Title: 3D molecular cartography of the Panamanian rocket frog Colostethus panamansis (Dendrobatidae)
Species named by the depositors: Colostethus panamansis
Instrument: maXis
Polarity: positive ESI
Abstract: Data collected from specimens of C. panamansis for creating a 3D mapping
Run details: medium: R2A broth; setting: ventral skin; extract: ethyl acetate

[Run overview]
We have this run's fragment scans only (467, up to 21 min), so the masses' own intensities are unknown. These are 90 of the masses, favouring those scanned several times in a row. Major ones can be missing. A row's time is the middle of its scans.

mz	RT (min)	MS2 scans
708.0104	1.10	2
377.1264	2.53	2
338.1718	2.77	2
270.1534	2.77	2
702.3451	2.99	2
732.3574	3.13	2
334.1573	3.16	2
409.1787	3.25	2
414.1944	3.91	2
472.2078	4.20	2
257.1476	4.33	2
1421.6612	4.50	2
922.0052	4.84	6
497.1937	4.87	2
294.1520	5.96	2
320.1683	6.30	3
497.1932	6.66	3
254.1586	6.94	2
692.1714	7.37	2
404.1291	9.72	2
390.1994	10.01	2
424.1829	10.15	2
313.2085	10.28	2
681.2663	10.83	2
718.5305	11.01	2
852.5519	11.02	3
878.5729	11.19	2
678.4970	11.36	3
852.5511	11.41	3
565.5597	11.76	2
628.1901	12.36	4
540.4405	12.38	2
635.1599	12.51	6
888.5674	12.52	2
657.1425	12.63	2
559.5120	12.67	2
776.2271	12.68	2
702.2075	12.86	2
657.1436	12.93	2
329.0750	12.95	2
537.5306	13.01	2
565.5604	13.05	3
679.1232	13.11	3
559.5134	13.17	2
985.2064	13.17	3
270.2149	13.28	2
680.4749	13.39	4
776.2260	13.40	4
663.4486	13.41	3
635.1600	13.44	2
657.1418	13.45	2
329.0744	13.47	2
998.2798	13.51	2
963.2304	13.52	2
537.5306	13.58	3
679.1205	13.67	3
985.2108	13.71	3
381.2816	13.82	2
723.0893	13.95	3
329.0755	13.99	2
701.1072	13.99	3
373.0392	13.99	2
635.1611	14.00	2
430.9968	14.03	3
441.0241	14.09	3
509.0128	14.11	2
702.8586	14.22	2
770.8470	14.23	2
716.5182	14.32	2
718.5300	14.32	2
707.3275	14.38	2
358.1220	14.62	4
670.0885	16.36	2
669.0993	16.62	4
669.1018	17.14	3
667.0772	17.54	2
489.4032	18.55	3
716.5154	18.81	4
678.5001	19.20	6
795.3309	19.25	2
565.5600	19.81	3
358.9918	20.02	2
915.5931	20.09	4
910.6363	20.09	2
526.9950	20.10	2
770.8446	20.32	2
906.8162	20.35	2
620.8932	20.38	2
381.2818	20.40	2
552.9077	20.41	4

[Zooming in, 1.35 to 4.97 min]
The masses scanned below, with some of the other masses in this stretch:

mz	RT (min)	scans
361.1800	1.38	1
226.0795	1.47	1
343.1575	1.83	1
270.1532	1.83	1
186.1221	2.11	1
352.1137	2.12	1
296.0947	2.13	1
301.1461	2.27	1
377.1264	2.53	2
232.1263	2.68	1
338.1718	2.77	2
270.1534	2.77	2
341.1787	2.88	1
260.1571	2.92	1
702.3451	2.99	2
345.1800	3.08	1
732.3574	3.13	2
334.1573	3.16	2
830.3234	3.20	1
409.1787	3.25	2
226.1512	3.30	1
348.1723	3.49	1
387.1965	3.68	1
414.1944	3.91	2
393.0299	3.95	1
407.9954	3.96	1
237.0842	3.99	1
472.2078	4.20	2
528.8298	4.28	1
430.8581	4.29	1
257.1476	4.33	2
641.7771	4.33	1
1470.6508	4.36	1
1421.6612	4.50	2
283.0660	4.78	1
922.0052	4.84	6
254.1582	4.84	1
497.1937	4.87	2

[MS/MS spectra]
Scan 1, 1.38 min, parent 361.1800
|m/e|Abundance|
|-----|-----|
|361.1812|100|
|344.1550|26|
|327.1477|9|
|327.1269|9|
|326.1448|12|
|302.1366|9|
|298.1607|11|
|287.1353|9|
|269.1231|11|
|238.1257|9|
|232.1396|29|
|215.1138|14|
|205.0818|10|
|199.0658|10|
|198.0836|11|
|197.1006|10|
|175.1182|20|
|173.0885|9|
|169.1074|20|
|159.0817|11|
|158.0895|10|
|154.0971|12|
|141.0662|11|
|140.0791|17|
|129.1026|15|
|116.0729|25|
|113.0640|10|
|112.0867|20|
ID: Losses from the precursor: NH3 to 344.1550, H2O + NH3 to 326.1448, C5H7NO3 to 232.1396.

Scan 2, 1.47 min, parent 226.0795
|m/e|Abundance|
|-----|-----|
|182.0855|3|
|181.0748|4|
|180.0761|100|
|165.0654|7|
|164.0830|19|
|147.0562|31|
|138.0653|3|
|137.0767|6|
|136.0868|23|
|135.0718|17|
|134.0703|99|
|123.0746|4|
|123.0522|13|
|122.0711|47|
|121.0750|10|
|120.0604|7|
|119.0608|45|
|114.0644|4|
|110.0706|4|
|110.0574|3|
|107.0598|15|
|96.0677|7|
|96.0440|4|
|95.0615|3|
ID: Likely formula C9H11N3O4 ([M+H]+, ion C9H12N3O4+). Estimated probability 0.91. Likely class: Carboxylic acids and derivatives.
Chance of each structure for C9H11N3O4 [M+H]+: 3-[(3S)-3-amino-3-carboxypropyl]pyrazine-2-carboxylic acid, NC(CCc1nccnc1C(=O)O)C(=O)O 9%; 2-[5-(2-aminoethyl)-1H-imidazol-2-yl]but-2-enedioic acid, NCCc1cnc(C(=CC(=O)O)C(=O)O)[nH]1 3%; none of these 88%
Peak formulas, by exact mass: 107.0598 C6H7N2+ (loss of C3H5NO4); 110.0706 C5H8N3+ (loss of C4H4O4); 119.0608 C7H7N2+ (loss of C2H5NO4); 121.0750 C7H9N2+ (loss of C2H3NO4); 122.0711 C6H8N3+ (loss of C3H4O4); 134.0703 C7H8N3+ (loss of C2H4O4); 136.0868 C7H10N3+ (loss of C2H2O4); 147.0562 C8H7N2O+ (loss of CH5NO3); 164.0830 C8H10N3O+ (loss of CH2O3); 165.0654 C8H9N2O2+ (loss of CH3NO2); 180.0761 C8H10N3O2+ (loss of CH2O2)

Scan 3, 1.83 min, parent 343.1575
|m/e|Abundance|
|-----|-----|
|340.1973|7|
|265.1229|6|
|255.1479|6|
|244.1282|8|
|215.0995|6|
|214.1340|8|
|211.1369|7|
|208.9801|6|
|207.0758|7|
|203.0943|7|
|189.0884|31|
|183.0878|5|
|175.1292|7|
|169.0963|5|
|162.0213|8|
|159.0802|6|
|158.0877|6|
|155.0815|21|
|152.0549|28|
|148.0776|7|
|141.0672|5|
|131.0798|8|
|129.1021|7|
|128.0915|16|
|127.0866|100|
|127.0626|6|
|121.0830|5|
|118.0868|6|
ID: Small ions: 131.0798 C5H11N2O2+, 118.0868 C5H12NO2+.

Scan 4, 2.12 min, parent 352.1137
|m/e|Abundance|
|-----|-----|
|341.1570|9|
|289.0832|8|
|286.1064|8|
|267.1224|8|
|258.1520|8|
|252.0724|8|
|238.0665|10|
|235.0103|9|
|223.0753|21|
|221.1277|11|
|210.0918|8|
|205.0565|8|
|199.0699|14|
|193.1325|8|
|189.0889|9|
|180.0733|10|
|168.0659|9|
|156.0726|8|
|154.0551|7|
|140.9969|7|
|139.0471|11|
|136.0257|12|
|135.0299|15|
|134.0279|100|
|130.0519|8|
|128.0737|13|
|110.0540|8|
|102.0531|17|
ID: Level 4: C16H18FN3O3S | [M+H]+.
Peak formulas, by exact mass: 102.0531 C4H8NO2+; 134.0279 C4H8NO2S+; 168.0659 C8H10NO3+ (loss of C8H9FN2S); 199.0699 C9H12FN2S+ (loss of C7H7NO3); 221.1277 C12H17N2O2+ (loss of C4H2FNOS); 289.0832 C15H14FN2OS+ (loss of CH5NO2)

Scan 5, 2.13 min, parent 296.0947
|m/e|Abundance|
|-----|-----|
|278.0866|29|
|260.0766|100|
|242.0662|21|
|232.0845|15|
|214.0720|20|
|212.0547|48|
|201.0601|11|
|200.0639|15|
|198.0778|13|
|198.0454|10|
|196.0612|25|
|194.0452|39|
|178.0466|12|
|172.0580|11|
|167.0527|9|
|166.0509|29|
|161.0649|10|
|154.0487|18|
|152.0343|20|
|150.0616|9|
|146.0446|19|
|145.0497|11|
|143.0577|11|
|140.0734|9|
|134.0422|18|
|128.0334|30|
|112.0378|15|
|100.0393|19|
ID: Likely formula C10H17NO9 ([M+H]+, ion C10H18NO9+). Estimated probability 0.93. Likely class: Carboxylic acids and derivatives.
Chance of each structure for C10H17NO9 [M+H]+: O=C(O)CC(NCC(=O)C(O)C(O)C(O)CO)C(=O)O 26%; O=C(O)CC(NCC1(O)OC(CO)C(O)C1O)C(=O)O 6%; none of these 68%
Peak formulas, by exact mass: 100.0393 C4H6NO2+ (loss of C6H12O7); 112.0378 C5H6NO2+ (loss of C5H12O7); 128.0334 C5H6NO3+ (loss of C5H12O6); 145.0497 C6H9O4+ (loss of C4H9NO5); 146.0446 C5H8NO4+ (loss of C5H10O5); 152.0343 C7H6NO3+; 154.0487 C7H8NO3+; 166.0509 C8H8NO3+; 194.0452 C9H8NO4+; 196.0612 C9H10NO4+; 198.0778 C9H12NO4+; 201.0601 C5H13O8+ (loss of C5H5NO); 212.0547 C9H10NO5+; 214.0720 C9H12NO5+; 242.0662 C10H12NO6+ (loss of 3 H2O); 260.0766 C10H14NO7+ (loss of 2 H2O); 278.0866 C10H16NO8+ (loss of H2O)

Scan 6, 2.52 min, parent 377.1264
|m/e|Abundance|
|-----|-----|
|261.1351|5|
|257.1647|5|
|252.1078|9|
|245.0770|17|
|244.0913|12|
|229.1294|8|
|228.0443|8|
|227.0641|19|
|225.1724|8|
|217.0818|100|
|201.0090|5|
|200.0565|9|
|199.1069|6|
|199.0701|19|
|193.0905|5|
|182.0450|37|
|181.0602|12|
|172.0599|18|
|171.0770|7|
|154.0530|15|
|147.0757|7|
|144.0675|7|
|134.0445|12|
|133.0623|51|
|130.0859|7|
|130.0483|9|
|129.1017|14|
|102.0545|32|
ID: [M+H]+ of C13H20N4O9; a weak lead is Asp-Glu-Asn, NC(=O)CC(NC(=O)C(CCC(=O)O)NC(=O)C(N)CC(=O)O)C(=O)O or something close to it. This scan alone may not settle the call. Estimated probability 0.57.
Peak formulas, by exact mass: 102.0545 C4H8NO2+; 129.1017 C6H13N2O+; 130.0859 C6H12NO2+; 133.0623 C4H9N2O3+; 134.0445 C4H8NO4+; 147.0757 C5H11N2O3+; 171.0770 C7H11N2O3+; 172.0599 C7H10NO4+; 181.0602 C8H9N2O3+ (loss of C5H12N2O6); 182.0450 C8H8NO4+ (loss of C5H13N3O5); 199.0701 C8H11N2O4+ (loss of C5H10N2O5); 199.1069 C9H15N2O3+ (loss of C4H6N2O6); 200.0565 C8H10NO5+ (loss of C5H11N3O4); 217.0818 C8H13N2O5+ (loss of C5H8N2O4); 228.0443 C4H10N3O8+ (loss of C9H11NO); 229.1294 C9H17N4O3+ (loss of C4H4O6); 244.0913 C9H14N3O5+ (loss of C4H7NO4); 245.0770 C9H13N2O6+ (loss of C4H8N2O3); 252.1078 C9H18NO7+ (loss of C4H3N3O2)

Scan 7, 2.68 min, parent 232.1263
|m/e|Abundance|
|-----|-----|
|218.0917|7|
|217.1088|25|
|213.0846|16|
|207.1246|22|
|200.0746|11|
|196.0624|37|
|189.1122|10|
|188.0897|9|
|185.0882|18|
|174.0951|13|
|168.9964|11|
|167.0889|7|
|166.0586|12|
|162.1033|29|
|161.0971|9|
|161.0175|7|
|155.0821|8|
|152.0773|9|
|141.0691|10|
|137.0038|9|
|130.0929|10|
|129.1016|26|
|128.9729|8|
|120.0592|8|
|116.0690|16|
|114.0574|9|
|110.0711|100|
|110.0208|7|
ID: Small ions: 116.0690 C5H10NO2+.

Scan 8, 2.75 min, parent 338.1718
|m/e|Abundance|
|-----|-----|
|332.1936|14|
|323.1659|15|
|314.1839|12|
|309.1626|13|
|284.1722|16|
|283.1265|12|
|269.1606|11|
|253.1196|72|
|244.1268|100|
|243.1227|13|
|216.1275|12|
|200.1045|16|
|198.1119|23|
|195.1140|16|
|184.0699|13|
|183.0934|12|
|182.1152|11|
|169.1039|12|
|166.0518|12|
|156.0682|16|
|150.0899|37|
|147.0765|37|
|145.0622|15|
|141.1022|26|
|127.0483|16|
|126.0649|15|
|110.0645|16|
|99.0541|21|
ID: Formula candidates: C16H24N3O5+, score 0.13.

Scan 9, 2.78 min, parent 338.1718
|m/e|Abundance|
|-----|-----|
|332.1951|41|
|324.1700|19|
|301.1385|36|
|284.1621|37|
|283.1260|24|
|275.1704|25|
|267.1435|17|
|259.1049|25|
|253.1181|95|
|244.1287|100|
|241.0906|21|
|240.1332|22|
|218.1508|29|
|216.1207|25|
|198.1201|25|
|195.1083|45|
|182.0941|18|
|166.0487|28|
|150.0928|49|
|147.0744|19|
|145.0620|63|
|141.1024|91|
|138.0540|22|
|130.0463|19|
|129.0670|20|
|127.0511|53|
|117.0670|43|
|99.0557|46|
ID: Formula candidates: C16H24N3O5+, score 0.16.

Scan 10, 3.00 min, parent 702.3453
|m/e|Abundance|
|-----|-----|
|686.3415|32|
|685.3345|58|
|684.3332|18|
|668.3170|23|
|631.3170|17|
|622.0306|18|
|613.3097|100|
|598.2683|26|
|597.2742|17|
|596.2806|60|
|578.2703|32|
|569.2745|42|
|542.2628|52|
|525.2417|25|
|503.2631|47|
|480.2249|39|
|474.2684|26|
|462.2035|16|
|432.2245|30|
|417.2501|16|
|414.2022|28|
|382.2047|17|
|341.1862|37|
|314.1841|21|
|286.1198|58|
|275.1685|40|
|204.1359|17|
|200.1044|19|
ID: Losses from the precursor: H2O to 684.3332. Formula candidates: C44H48NO7+, score 0.56; C32H52N3O14+, score 0.25. Top candidate: [M+H]+ of C44H47NO7. If C44H48NO7+: assigned ions: 684.3332 C44H46NO6+, 613.3097 C38H45O7+, 598.2683 C43H36NO2+, 596.2806 C40H38NO4+, 569.2745 C39H37O4+, 525.2417 C37H33O3+, 503.2631 C35H35O3+, 474.2684 C30H36NO4+, 462.2035 C31H28NO3+, 382.2047 C23H28NO4+, 341.1862 C25H25O+.

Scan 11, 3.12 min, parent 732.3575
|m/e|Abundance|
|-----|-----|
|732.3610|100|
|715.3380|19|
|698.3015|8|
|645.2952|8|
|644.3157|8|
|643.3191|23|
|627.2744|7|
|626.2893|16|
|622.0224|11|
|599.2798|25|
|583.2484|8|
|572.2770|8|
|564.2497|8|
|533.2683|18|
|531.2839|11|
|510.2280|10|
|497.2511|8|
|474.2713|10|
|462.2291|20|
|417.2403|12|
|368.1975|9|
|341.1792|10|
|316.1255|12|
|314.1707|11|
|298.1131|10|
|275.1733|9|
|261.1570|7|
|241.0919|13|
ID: Formula candidates: C38H54NO13+, score 0.09.

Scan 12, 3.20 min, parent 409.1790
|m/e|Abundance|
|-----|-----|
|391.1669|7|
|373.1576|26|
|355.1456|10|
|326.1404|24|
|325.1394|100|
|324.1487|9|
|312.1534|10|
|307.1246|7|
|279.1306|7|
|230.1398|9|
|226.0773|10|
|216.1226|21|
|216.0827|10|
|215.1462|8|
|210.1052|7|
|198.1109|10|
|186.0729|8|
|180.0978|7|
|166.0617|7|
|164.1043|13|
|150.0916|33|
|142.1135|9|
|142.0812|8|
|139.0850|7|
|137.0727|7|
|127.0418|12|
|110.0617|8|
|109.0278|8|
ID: Best ion formula, uncertain: C16H29N2O10+. This scan alone may not settle the call. Estimated probability 0.57.
Peak formulas, by exact mass: 109.0278 C6H5O2+; 110.0617 C6H8NO+; 137.0727 C7H9N2O+; 139.0850 C7H11N2O+; 150.0916 C9H12NO+; 198.1109 C10H16NO3+; 216.1226 C10H18NO4+ (loss of C6H11NO6); 230.1398 C11H20NO4+ (loss of C5H9NO6); 325.1394 C15H21N2O6+; 373.1576 C16H25N2O8+ (loss of 2 H2O); 391.1669 C16H27N2O9+ (loss of H2O)

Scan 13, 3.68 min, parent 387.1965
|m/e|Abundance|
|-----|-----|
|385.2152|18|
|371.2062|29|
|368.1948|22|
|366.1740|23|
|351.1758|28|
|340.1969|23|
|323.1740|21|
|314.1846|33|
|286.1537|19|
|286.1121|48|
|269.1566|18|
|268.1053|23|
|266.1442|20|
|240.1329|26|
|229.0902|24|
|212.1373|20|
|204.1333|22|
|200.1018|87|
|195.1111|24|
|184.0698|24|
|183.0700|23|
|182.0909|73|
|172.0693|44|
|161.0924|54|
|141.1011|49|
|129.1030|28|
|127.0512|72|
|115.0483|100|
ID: Losses from the precursor: 2 H2O to 351.1758. Small ions: 115.0483 C4H7N2O2+.

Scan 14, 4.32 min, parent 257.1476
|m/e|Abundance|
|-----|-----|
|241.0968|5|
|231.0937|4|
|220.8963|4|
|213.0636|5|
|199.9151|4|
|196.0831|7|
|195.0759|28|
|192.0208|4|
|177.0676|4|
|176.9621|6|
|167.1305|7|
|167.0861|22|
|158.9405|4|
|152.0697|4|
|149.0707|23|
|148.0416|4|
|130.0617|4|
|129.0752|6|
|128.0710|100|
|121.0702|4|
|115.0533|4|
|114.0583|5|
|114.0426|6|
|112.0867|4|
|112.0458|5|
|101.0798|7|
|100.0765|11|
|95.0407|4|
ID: Formula candidates: C12H21N2O4+, score 0.15.

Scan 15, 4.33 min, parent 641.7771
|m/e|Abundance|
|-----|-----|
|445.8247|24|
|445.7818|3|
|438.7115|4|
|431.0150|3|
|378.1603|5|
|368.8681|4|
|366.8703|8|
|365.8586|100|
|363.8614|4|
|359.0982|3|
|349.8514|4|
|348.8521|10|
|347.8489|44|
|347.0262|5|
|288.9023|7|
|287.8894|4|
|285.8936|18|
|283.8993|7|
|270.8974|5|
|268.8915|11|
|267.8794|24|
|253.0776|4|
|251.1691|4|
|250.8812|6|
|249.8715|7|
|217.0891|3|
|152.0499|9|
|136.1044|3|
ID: Likely inorganic or metal-containing ion. Estimated probability 0.80.

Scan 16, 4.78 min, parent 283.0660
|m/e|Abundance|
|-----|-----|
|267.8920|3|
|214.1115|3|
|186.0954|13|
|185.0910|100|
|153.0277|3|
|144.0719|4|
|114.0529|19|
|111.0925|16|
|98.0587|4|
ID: Best ion formula, uncertain: C8H16N2O7P+. This scan alone may not settle the call. Estimated probability 0.56.
Chance of each structure for C8H15N2O7P [M+H]+: NC(COP(=O)(O)O)C(=O)N1CCCC1C(=O)O 39%; none of these 61%
Peak formulas, by exact mass: 98.0587 C5H8NO+ (loss of C3H8NO6P); 111.0925 C6H11N2+ (loss of C2H5O7P); 185.0910 C8H13N2O3+ (loss of H3PO4)

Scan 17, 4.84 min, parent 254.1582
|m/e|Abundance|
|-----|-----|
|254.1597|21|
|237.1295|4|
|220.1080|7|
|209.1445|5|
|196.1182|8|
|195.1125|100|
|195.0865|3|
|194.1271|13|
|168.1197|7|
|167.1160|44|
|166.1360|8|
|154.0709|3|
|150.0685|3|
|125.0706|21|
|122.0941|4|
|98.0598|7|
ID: [M+H]+ of C11H19N5O2; a weak lead is Verpacamide A, NC(N)=NCCCC1NC(=O)C2CCCN2C1=O or something close to it. Estimated probability 0.56. Likely class: Carboxylic acids and derivatives. This scan alone may not settle the call.
Peak formulas, by exact mass: 98.0598 C5H8NO+ (loss of C6H12N4O); 122.0941 C3H12N3O2+ (loss of C8H8N2); 125.0706 C6H9N2O+ (loss of C5H11N3O); 194.1271 C10H16N3O+ (loss of CH4N2O); 195.1125 C10H15N2O2+ (loss of CH5N3); 254.1597 precursor

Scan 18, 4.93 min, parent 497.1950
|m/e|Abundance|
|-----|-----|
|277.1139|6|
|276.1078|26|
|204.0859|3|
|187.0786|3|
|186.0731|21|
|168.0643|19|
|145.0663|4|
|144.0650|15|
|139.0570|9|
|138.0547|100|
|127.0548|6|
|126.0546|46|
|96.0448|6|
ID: [M+H]+ of C19H32N2O13; probably (NAG)(NAM)-None, CC(=O)NC1C(OC2C(CO)OC(O)C(NC(C)=O)C2OC(C)C(=O)O)OC(CO)C(O)C1O or a near isomer. Estimated probability 0.74. Likely class: Organooxygen compounds.
Chance of each structure for C19H32N2O13 [M+H]+: (NAG)(NAM)-None, CC(=O)NC1C(OC2C(CO)OC(O)C(NC(C)=O)C2OC(C)C(=O)O)OC(CO)C(O)C1O 11%; beta-MurNAc-(1->4)-GlcpNAc, CC(=O)NC1C(O)OC(CO)C(OC2OC(CO)C(O)C(OC(C)C(=O)O)C2NC(C)=O)C1O 11%; none of these 78%
Peak formulas, by exact mass: 96.0448 C5H6NO+; 126.0546 C6H8NO2+; 127.0548 C10H7+; 138.0547 C7H8NO2+; 144.0650 C6H10NO3+; 168.0643 C8H10NO3+; 276.1078 C11H18NO7+

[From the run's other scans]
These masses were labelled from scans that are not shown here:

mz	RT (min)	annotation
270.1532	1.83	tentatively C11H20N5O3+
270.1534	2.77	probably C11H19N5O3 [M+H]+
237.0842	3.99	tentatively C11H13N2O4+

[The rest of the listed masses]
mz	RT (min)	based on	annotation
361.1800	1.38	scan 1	unknown
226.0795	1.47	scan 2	probably C9H11N3O4 [M+H]+
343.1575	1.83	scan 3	unknown
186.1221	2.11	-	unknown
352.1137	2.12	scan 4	probably C16H18FN3O3S [M+H]+
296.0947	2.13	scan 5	probably C10H17NO9 [M+H]+
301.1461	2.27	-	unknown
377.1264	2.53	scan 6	tentatively Asp-Glu-Asn or an isomer, C13H20N4O9 [M+H]+
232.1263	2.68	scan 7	unknown
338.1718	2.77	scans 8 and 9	unknown
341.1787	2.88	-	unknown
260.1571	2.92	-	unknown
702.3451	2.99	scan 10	unknown
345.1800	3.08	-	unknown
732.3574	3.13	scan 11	unknown
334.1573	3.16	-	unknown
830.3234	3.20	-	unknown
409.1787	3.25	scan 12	tentatively C16H29N2O10+
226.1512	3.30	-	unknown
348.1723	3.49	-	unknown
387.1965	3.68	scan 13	unknown
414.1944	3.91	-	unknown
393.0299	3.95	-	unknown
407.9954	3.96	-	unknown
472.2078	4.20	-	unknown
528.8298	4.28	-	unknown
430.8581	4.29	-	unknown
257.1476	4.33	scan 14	unknown
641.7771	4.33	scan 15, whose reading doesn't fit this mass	unknown
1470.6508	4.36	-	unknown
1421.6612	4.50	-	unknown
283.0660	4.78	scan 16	tentatively C8H16N2O7P+
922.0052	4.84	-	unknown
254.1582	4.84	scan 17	tentatively Verpacamide A or an isomer, C11H19N5O2 [M+H]+
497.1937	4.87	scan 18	likely (NAG)(NAM)-None or an isomer, C19H32N2O13 [M+H]+